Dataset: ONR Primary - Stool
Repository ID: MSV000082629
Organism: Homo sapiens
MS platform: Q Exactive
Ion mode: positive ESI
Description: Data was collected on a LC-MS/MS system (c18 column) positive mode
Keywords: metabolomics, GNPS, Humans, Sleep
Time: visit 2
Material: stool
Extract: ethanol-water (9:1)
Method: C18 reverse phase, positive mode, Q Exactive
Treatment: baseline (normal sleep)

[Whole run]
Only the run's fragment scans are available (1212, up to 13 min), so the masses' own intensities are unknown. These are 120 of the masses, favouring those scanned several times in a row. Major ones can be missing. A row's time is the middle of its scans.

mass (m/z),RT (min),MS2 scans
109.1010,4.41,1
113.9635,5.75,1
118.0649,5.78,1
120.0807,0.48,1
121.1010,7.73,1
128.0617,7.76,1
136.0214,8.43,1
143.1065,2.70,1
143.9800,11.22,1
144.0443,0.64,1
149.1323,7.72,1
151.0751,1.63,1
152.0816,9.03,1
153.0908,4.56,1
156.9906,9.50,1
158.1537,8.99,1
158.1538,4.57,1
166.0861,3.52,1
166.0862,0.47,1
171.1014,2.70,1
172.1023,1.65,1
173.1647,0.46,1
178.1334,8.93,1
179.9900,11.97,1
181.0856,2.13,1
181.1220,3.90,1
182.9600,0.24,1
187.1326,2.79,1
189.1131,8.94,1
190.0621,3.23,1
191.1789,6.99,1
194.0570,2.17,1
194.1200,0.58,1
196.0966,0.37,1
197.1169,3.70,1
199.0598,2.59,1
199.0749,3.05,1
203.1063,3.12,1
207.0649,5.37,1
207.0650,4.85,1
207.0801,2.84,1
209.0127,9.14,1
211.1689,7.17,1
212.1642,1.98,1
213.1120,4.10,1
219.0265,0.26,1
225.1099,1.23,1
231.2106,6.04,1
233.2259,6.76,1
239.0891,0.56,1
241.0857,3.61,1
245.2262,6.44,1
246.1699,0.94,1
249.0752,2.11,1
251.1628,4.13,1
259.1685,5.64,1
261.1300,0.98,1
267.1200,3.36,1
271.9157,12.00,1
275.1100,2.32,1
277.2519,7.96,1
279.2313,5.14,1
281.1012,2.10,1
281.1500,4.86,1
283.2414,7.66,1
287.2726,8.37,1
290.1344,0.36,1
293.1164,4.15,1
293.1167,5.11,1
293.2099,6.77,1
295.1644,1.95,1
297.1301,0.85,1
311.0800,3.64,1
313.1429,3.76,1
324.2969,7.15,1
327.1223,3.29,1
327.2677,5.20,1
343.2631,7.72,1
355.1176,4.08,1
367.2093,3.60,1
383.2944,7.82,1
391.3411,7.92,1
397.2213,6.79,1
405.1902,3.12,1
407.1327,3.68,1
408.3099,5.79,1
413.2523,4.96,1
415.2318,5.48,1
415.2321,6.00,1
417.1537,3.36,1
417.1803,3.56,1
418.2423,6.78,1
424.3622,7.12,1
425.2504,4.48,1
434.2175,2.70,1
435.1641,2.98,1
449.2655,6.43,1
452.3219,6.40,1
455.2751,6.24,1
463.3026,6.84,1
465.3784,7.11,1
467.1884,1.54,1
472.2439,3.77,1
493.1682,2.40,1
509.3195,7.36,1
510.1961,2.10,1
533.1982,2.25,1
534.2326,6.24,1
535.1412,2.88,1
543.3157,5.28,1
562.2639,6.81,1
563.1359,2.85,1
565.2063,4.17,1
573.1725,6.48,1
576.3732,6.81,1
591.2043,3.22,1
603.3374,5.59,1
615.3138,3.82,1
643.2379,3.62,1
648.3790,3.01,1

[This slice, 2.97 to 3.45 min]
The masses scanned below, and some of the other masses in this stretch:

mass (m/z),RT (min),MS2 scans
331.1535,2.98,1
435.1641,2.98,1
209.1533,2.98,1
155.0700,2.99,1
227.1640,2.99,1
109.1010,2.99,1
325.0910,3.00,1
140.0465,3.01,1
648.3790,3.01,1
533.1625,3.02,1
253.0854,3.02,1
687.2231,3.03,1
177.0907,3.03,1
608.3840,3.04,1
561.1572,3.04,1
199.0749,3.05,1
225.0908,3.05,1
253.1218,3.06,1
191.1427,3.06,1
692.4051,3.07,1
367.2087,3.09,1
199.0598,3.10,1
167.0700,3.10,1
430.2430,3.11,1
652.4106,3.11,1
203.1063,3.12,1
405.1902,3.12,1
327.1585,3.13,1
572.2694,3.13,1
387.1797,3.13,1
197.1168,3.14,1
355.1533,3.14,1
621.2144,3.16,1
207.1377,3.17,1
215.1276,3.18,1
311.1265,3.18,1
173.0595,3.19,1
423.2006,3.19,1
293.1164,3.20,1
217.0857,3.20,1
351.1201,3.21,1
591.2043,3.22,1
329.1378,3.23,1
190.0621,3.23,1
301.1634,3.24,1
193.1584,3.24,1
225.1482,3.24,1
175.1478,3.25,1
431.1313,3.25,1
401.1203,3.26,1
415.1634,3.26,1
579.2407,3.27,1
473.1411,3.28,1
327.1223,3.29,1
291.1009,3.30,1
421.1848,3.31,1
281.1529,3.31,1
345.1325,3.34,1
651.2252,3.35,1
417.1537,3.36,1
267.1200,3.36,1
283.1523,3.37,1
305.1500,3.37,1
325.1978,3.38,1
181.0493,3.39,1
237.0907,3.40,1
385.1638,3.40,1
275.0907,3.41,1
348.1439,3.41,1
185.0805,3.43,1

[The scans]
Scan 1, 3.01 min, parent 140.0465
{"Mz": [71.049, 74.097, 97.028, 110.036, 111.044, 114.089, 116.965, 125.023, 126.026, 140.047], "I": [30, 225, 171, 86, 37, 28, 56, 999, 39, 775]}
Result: Small ions: 125.023 C6H5O3+, 97.028 C5H5O2+. Candidate ion formulas, none certain: C3H11NO3P+ 0.25. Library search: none.

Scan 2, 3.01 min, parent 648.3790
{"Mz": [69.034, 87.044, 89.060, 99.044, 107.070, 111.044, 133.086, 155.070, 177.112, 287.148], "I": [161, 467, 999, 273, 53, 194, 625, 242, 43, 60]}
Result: Ion C28H58NO15+, likely [M+NH4]+ of C28H54O15; structure open. (p = 0.93).
Structure candidates for C28H54O15 [M+NH4]+, most likely first: OCCOCCOCCOCCOCCOCCOC1COC2C(OCCOCCOCCOCCOCCO)COC12 (in silico) (0.14); not listed (0.86)

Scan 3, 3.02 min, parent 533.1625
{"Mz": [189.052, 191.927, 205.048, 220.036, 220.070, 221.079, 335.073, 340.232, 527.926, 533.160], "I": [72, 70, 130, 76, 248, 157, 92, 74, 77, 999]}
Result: Ion C24H30NaO12+, likely [M+Na]+ of C24H30O12; structure open. (p = 0.83)

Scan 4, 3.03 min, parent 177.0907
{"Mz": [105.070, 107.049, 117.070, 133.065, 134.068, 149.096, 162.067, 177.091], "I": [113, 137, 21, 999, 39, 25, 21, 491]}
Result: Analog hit: Enterolactone | O=C1OCC(Cc2cccc(O)c2)C1Cc1cccc(O)c1 | [M+H-H2O]+ | delta -104.0262 | -C7H4O. Ion formula C11H13O2+. The formula is firmer than the structure.

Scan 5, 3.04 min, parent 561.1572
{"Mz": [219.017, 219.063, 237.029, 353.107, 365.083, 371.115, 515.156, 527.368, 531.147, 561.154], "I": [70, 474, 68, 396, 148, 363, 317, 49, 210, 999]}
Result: Ion C25H30NaO13+, likely [M+Na]+ of C25H30O13; structure open. (p = 0.95)

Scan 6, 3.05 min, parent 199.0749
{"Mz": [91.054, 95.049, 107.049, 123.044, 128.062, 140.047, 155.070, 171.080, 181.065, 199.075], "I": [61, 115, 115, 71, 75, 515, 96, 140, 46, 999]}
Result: Losses from the precursor: CO to 171.080. Tentative composition C13H11O2+. Another ion of the same compound would help confirm this.

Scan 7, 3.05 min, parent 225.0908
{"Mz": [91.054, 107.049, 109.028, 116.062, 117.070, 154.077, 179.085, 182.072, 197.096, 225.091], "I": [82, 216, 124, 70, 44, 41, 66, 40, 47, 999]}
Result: Ion formula C15H13O2+; adduct and structure open. (p = 1.00)

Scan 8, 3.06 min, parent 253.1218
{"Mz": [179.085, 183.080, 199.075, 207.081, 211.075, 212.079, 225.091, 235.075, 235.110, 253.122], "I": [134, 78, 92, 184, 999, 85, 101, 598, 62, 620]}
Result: Ion formula C17H17O2+; adduct and structure open. (p = 0.97)

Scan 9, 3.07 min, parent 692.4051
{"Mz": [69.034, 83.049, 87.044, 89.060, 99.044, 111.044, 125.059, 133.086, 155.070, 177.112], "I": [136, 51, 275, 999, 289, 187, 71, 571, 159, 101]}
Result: Ion C30H62NO16+, likely [M+NH4]+ of C30H58O16; structure open. (p = 0.95)

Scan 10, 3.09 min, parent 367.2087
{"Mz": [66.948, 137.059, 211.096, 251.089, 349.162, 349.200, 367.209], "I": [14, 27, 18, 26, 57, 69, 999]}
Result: Ion formula C18H32NaO6+; adduct and structure open. A better scan would help confirm this.

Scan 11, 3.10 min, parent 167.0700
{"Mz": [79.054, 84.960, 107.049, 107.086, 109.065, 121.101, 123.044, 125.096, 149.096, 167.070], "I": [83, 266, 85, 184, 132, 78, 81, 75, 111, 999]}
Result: Losses from the precursor: C2H4O2 to 107.049. Ion formula C9H11O3+; adduct and structure open. Possibly formed in the source. (p = 1.00)

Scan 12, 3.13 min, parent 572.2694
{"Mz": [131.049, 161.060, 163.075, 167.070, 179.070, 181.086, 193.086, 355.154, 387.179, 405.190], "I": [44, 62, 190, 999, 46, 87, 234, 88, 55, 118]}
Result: [M+NH4]+ of C27H38O12; a weak lead is Ssioriside, COc1cc(CC(CO)C(COC2OCC(O)C(O)C2O)Cc2cc(OC)c(O)c(OC)c2)cc(OC)c1O or something close to it. (p = 0.69) Class: Lignan glycosides.

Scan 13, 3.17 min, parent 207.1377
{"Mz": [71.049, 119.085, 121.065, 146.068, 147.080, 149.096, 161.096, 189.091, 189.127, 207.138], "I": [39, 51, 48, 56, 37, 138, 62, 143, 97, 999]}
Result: Losses from the precursor: H2O to 189.127, C2H6O to 161.096. Ion formula C13H19O2+; adduct and structure open. (p = 0.99)

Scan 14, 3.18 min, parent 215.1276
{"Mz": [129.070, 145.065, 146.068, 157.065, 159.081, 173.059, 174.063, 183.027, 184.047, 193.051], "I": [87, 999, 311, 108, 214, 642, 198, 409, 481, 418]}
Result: Ion formula C11H19O4+; adduct and structure open. A better scan would help confirm this.

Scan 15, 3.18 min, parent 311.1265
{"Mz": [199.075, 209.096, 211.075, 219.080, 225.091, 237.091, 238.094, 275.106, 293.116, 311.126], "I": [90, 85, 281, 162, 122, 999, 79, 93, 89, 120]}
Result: Ion C19H19O4+, likely [M+H]+ of C19H18O4; structure open. (p = 0.86).
Structure candidates for C19H18O4 [M+H]+, most likely first: O=C1CCc2ccc(O)c(c2)-c2cc(ccc2O)CCC2OC12 (0.18); O=C1C=CCCc2ccc(O)c(c2)-c2cc(ccc2O)CC1O (0.07); O=C1Cc2ccc(O)c(c2)-c2cc(ccc2O)CCCC2OC12 (0.05); O=C1C=CC(O)Cc2ccc(O)c(c2)-c2cc(ccc2O)CC1 (0.03); not listed (0.67)

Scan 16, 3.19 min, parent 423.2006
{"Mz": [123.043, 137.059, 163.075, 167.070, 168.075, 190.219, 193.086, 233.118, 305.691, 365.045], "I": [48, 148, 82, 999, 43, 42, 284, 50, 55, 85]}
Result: [M+H]+ of C22H30O8; best candidate, uncertain: 5,5'-Dimethoxysecoisolariciresinol, COc1cc(CC(CO)C(CO)Cc2cc(OC)c(O)c(OC)c2)cc(OC)c1O. (p = 0.52).
Structure candidates for C22H30O8 [M+H]+, most likely first: 5,5'-Dimethoxysecoisolariciresinol, COc1cc(CC(CO)C(CO)Cc2cc(OC)c(O)c(OC)c2)cc(OC)c1O (0.52); COc1cc(CC(O)C(O)CC(O)CCc2cc(OC)c(O)c(OC)c2)ccc1O (0.04); not listed (0.44)

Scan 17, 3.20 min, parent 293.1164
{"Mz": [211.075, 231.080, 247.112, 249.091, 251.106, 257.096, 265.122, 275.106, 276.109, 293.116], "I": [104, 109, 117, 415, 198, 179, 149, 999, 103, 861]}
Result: Elutes with scan 15, and the two masses fit one molecule, C19H18O4, as [M+H]+ there and [M+H-H2O]+ here. That would make the ion C19H17O3+.

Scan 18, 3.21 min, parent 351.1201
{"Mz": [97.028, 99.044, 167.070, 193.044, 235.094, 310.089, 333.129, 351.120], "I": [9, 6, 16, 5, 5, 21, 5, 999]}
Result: Tentative composition C19H20NaO5+. Another ion of the same compound would help confirm this. (p = 0.75)

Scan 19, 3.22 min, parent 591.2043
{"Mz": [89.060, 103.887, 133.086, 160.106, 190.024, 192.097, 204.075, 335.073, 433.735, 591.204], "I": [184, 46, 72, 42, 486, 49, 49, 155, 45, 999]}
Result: Tentative composition C27H36NaO13+. A better scan would help confirm this. (p = 0.74)

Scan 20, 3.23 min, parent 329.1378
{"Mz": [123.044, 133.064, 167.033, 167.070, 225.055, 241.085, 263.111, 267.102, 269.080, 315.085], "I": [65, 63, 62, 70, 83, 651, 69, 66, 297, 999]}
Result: Tentative composition C19H21O5+. Some main peaks are unassigned, so the spectrum may be mixed.

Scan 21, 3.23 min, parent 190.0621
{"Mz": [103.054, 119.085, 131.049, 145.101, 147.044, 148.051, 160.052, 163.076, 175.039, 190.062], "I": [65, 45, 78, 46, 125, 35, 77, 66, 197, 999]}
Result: Likely calcium adduct ion: CaC5H14N2O3+. (p = 0.51)

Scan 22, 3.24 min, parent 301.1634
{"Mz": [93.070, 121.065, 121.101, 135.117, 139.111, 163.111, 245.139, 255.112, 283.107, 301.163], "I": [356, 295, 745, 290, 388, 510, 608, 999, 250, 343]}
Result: Losses from the precursor: C6H10O5 to 139.111, C6H12O6 to 121.101. Ion formula C15H25O6+; adduct and structure open. (p = 0.99)

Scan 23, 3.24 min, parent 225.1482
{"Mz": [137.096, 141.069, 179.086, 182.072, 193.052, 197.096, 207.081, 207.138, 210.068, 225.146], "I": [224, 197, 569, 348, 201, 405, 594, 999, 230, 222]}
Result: Losses from the precursor: H2O to 207.138. Ion formula C13H21O3+; adduct and structure open.

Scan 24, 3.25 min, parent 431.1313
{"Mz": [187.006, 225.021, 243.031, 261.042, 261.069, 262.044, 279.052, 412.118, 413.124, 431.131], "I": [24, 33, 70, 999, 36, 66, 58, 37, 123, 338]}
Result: Tentative composition C22H23O9+. A better scan would help confirm this.

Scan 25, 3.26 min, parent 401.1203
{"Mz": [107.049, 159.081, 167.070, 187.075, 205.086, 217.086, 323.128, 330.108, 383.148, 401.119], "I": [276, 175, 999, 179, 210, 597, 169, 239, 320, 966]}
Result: Reads as metal adduct ion. (p = 0.50)

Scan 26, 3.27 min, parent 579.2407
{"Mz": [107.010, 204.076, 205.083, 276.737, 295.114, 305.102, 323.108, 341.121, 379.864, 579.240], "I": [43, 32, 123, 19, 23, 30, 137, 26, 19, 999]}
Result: Ion C27H40NaO12+, likely [M+Na]+ of C27H40O12; structure open.

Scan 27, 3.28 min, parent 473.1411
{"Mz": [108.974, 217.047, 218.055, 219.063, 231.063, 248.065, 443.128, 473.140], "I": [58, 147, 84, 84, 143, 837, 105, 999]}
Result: Ion formula C22H26NaO10+; adduct and structure open. (p = 0.99)

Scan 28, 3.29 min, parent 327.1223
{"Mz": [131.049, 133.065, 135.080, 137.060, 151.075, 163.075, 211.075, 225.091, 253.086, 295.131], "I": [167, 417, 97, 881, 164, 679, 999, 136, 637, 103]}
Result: Ion formula C19H19O5+; adduct and structure open. (p = 0.99)

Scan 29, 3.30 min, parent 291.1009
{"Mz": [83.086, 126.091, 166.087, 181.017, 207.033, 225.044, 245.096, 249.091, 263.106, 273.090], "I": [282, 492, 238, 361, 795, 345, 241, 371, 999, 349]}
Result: Losses from the precursor: H2O to 273.090, CO to 263.106, C2H2O to 249.091, CH2O2 to 245.096. Small ions: 166.087 C9H12NO2+, 126.091 C7H12NO+, 83.086 C6H11+. Formula: undetermined. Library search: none.

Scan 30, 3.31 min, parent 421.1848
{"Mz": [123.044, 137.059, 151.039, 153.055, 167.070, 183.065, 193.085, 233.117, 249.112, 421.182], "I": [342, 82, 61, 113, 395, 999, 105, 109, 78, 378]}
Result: Ion C22H29O8+, likely [M+H]+ of C22H28O8; structure open. (p = 0.92).
Structure candidates for C22H28O8 [M+H]+, most likely first: COc1cc(CC2COCC2Cc2cc(OC)c(O)c(OC)c2O)cc(OC)c1O (in silico) (0.16); not listed (0.84)

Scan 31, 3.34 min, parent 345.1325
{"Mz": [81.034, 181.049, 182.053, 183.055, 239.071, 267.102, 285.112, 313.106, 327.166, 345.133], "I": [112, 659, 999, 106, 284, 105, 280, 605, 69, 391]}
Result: Losses from the precursor: CH4O to 313.106, C2H4O2 to 285.112. Tentative composition C19H21O6+. A better scan would help confirm this. (p = 0.81)

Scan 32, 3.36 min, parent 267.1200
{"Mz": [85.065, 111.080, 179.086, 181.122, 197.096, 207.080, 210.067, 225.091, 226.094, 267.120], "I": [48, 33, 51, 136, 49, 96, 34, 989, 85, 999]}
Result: Tentative composition C12H20NaO5+. A better scan would help confirm this.

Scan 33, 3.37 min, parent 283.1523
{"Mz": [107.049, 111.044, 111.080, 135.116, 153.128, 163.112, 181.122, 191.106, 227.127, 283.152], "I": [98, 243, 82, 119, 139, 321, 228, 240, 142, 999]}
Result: Small ions: 163.112 C11H15O+, 153.128 C10H17O+, 135.116 C10H15+, 111.044 C6H7O2+, 107.049 C7H7O+. Formula: undetermined. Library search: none.

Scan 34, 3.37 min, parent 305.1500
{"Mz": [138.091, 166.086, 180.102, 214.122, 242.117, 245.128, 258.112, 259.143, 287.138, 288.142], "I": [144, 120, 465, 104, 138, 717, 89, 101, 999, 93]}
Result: Ion C16H21N2O4+, likely [M+H]+ of C16H20N2O4; structure open. (p = 0.95)

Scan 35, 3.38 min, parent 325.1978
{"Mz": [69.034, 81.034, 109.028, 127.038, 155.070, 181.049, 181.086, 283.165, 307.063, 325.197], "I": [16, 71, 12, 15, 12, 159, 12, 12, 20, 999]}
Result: Small ions: 109.028 C6H5O2+, 81.034 C5H5O+, 69.034 C4H5O+. Formula: undetermined. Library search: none.

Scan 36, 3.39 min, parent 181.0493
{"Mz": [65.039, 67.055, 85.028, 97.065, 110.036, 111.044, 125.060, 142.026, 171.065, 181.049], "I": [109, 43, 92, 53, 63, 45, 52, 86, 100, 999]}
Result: [M+H-H2O]+ of C9H10O5; best candidate, uncertain: Syringic acid, COc1cc(C(=O)O)cc(OC)c1O. (p = 0.55).
Structure candidates for C9H10O5 [M+H-H2O]+, most likely first: Syringic acid, COc1cc(C(=O)O)cc(OC)c1O (0.55); 3-Hydroxy-4,5-dimethoxybenzoic acid, COc1cc(C(=O)O)cc(O)c1OC (0.05); not listed (0.40)

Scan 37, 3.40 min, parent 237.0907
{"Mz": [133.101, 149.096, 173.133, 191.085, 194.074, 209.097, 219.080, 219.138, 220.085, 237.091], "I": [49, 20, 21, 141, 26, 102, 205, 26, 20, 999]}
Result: Losses from the precursor: H2O to 219.080, CO to 209.097, CH2O2 to 191.085. Ion C16H13O2+, likely [M+H]+ of C16H12O2; structure open. (p = 0.86).
Structure candidates for C16H12O2 [M+H]+, most likely first: 3,4-diphenyl-5H-furan-2-one, O=C1OCC(c2ccccc2)=C1c1ccccc1 (0.44); 9-methyl-8,9-dihydrophenaleno[1,2-b]furan-7-one, CC1CC2=C(O1)c1cccc3cccc(c13)C2=O (0.06); 5-(4-phenylphenyl)-3H-furan-2-one, O=C1CC=C(c2ccc(-c3ccccc3)cc2)O1 (0.04); not listed (0.46)

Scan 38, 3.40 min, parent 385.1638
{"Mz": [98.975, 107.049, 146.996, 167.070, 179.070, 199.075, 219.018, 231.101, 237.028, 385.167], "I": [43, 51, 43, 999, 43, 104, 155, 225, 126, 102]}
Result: Tentative composition C22H25O6+. (p = 0.51)

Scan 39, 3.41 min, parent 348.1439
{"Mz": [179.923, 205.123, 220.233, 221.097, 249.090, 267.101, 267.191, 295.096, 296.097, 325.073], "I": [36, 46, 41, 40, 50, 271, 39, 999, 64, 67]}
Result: Ion C18H22NO6+, likely [M+NH4]+ of C18H18O6; structure open. (p = 0.96)

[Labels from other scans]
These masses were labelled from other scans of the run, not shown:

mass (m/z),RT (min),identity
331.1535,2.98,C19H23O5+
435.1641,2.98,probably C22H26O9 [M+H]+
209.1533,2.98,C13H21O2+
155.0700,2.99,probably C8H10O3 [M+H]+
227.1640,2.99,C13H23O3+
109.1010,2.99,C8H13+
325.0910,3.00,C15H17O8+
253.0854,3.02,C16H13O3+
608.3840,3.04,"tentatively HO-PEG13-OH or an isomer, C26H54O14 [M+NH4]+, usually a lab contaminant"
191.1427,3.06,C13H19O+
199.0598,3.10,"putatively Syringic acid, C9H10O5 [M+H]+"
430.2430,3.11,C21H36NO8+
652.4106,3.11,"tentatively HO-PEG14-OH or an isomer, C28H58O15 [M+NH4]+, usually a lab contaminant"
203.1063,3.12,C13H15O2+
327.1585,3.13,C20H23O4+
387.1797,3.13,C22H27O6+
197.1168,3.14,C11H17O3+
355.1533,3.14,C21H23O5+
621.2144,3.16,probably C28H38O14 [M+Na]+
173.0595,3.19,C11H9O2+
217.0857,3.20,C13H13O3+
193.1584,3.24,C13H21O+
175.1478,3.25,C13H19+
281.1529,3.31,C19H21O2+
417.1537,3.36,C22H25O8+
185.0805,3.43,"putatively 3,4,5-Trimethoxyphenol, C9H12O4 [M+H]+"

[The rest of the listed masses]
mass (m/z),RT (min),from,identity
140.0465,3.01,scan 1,unknown
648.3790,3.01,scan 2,"probably C28H54O15 [M+NH4]+, in a PEG-type series, so probably a contaminant"
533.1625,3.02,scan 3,probably C24H30O12 [M+Na]+
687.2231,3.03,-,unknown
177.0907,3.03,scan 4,C11H13O2+
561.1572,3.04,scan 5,probably C25H30O13 [M+Na]+
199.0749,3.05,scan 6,tentatively C13H11O2+
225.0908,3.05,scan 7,C15H13O2+
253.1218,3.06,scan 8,C17H17O2+
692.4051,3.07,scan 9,"probably C30H58O16 [M+NH4]+, in a PEG-type series, so probably a contaminant"
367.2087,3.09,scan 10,probably C18H32NaO6+
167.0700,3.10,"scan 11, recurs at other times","C9H11O3+ (perhaps background, or a peak's tail)"
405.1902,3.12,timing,"probably [M+H-H2O]+ of the molecule that gives 423.2006 (tentatively 5,5'-Dimethoxysecoisolariciresinol)"
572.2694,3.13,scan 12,"tentatively Ssioriside or an isomer, C27H38O12 [M+NH4]+"
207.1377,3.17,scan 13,C13H19O2+
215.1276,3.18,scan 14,probably C11H19O4+
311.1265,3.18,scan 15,probably C19H18O4 [M+H]+
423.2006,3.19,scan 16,"tentatively 5,5'-Dimethoxysecoisolariciresinol, C22H30O8 [M+H]+"
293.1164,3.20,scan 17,C19H17O3+
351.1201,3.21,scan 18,tentatively C19H20NaO5+
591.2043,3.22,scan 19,tentatively C27H36NaO13+
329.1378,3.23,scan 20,tentatively C19H21O5+ (the spectrum may be mixed)
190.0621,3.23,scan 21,probably a calcium adduct ion
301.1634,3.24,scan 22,C15H25O6+
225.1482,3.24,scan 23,probably C13H21O3+
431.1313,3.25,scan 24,tentatively C22H23O9+
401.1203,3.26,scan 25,probably a metal adduct ion
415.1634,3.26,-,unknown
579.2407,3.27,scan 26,probably C27H40O12 [M+Na]+
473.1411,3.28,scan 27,C22H26NaO10+
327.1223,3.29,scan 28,C19H19O5+
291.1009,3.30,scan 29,unknown
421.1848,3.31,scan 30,probably C22H28O8 [M+H]+
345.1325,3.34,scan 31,tentatively C19H21O6+
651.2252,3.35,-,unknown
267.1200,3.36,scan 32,tentatively C12H20NaO5+
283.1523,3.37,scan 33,unknown
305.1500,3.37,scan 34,probably C16H20N2O4 [M+H]+
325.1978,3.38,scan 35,unknown
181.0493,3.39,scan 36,"tentatively Syringic acid, C9H10O5 [M+H-H2O]+"
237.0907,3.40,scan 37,probably C16H12O2 [M+H]+
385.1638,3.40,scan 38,tentatively C22H25O6+
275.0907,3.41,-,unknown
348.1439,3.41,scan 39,probably C18H18O6 [M+NH4]+

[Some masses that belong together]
- At 3.19 min, 2 masses probably come from one molecule, tentatively 5,5'-Dimethoxysecoisolariciresinol (C22H30O8): 423.2006 [M+H]+ and 405.1902 [M+H-H2O]+.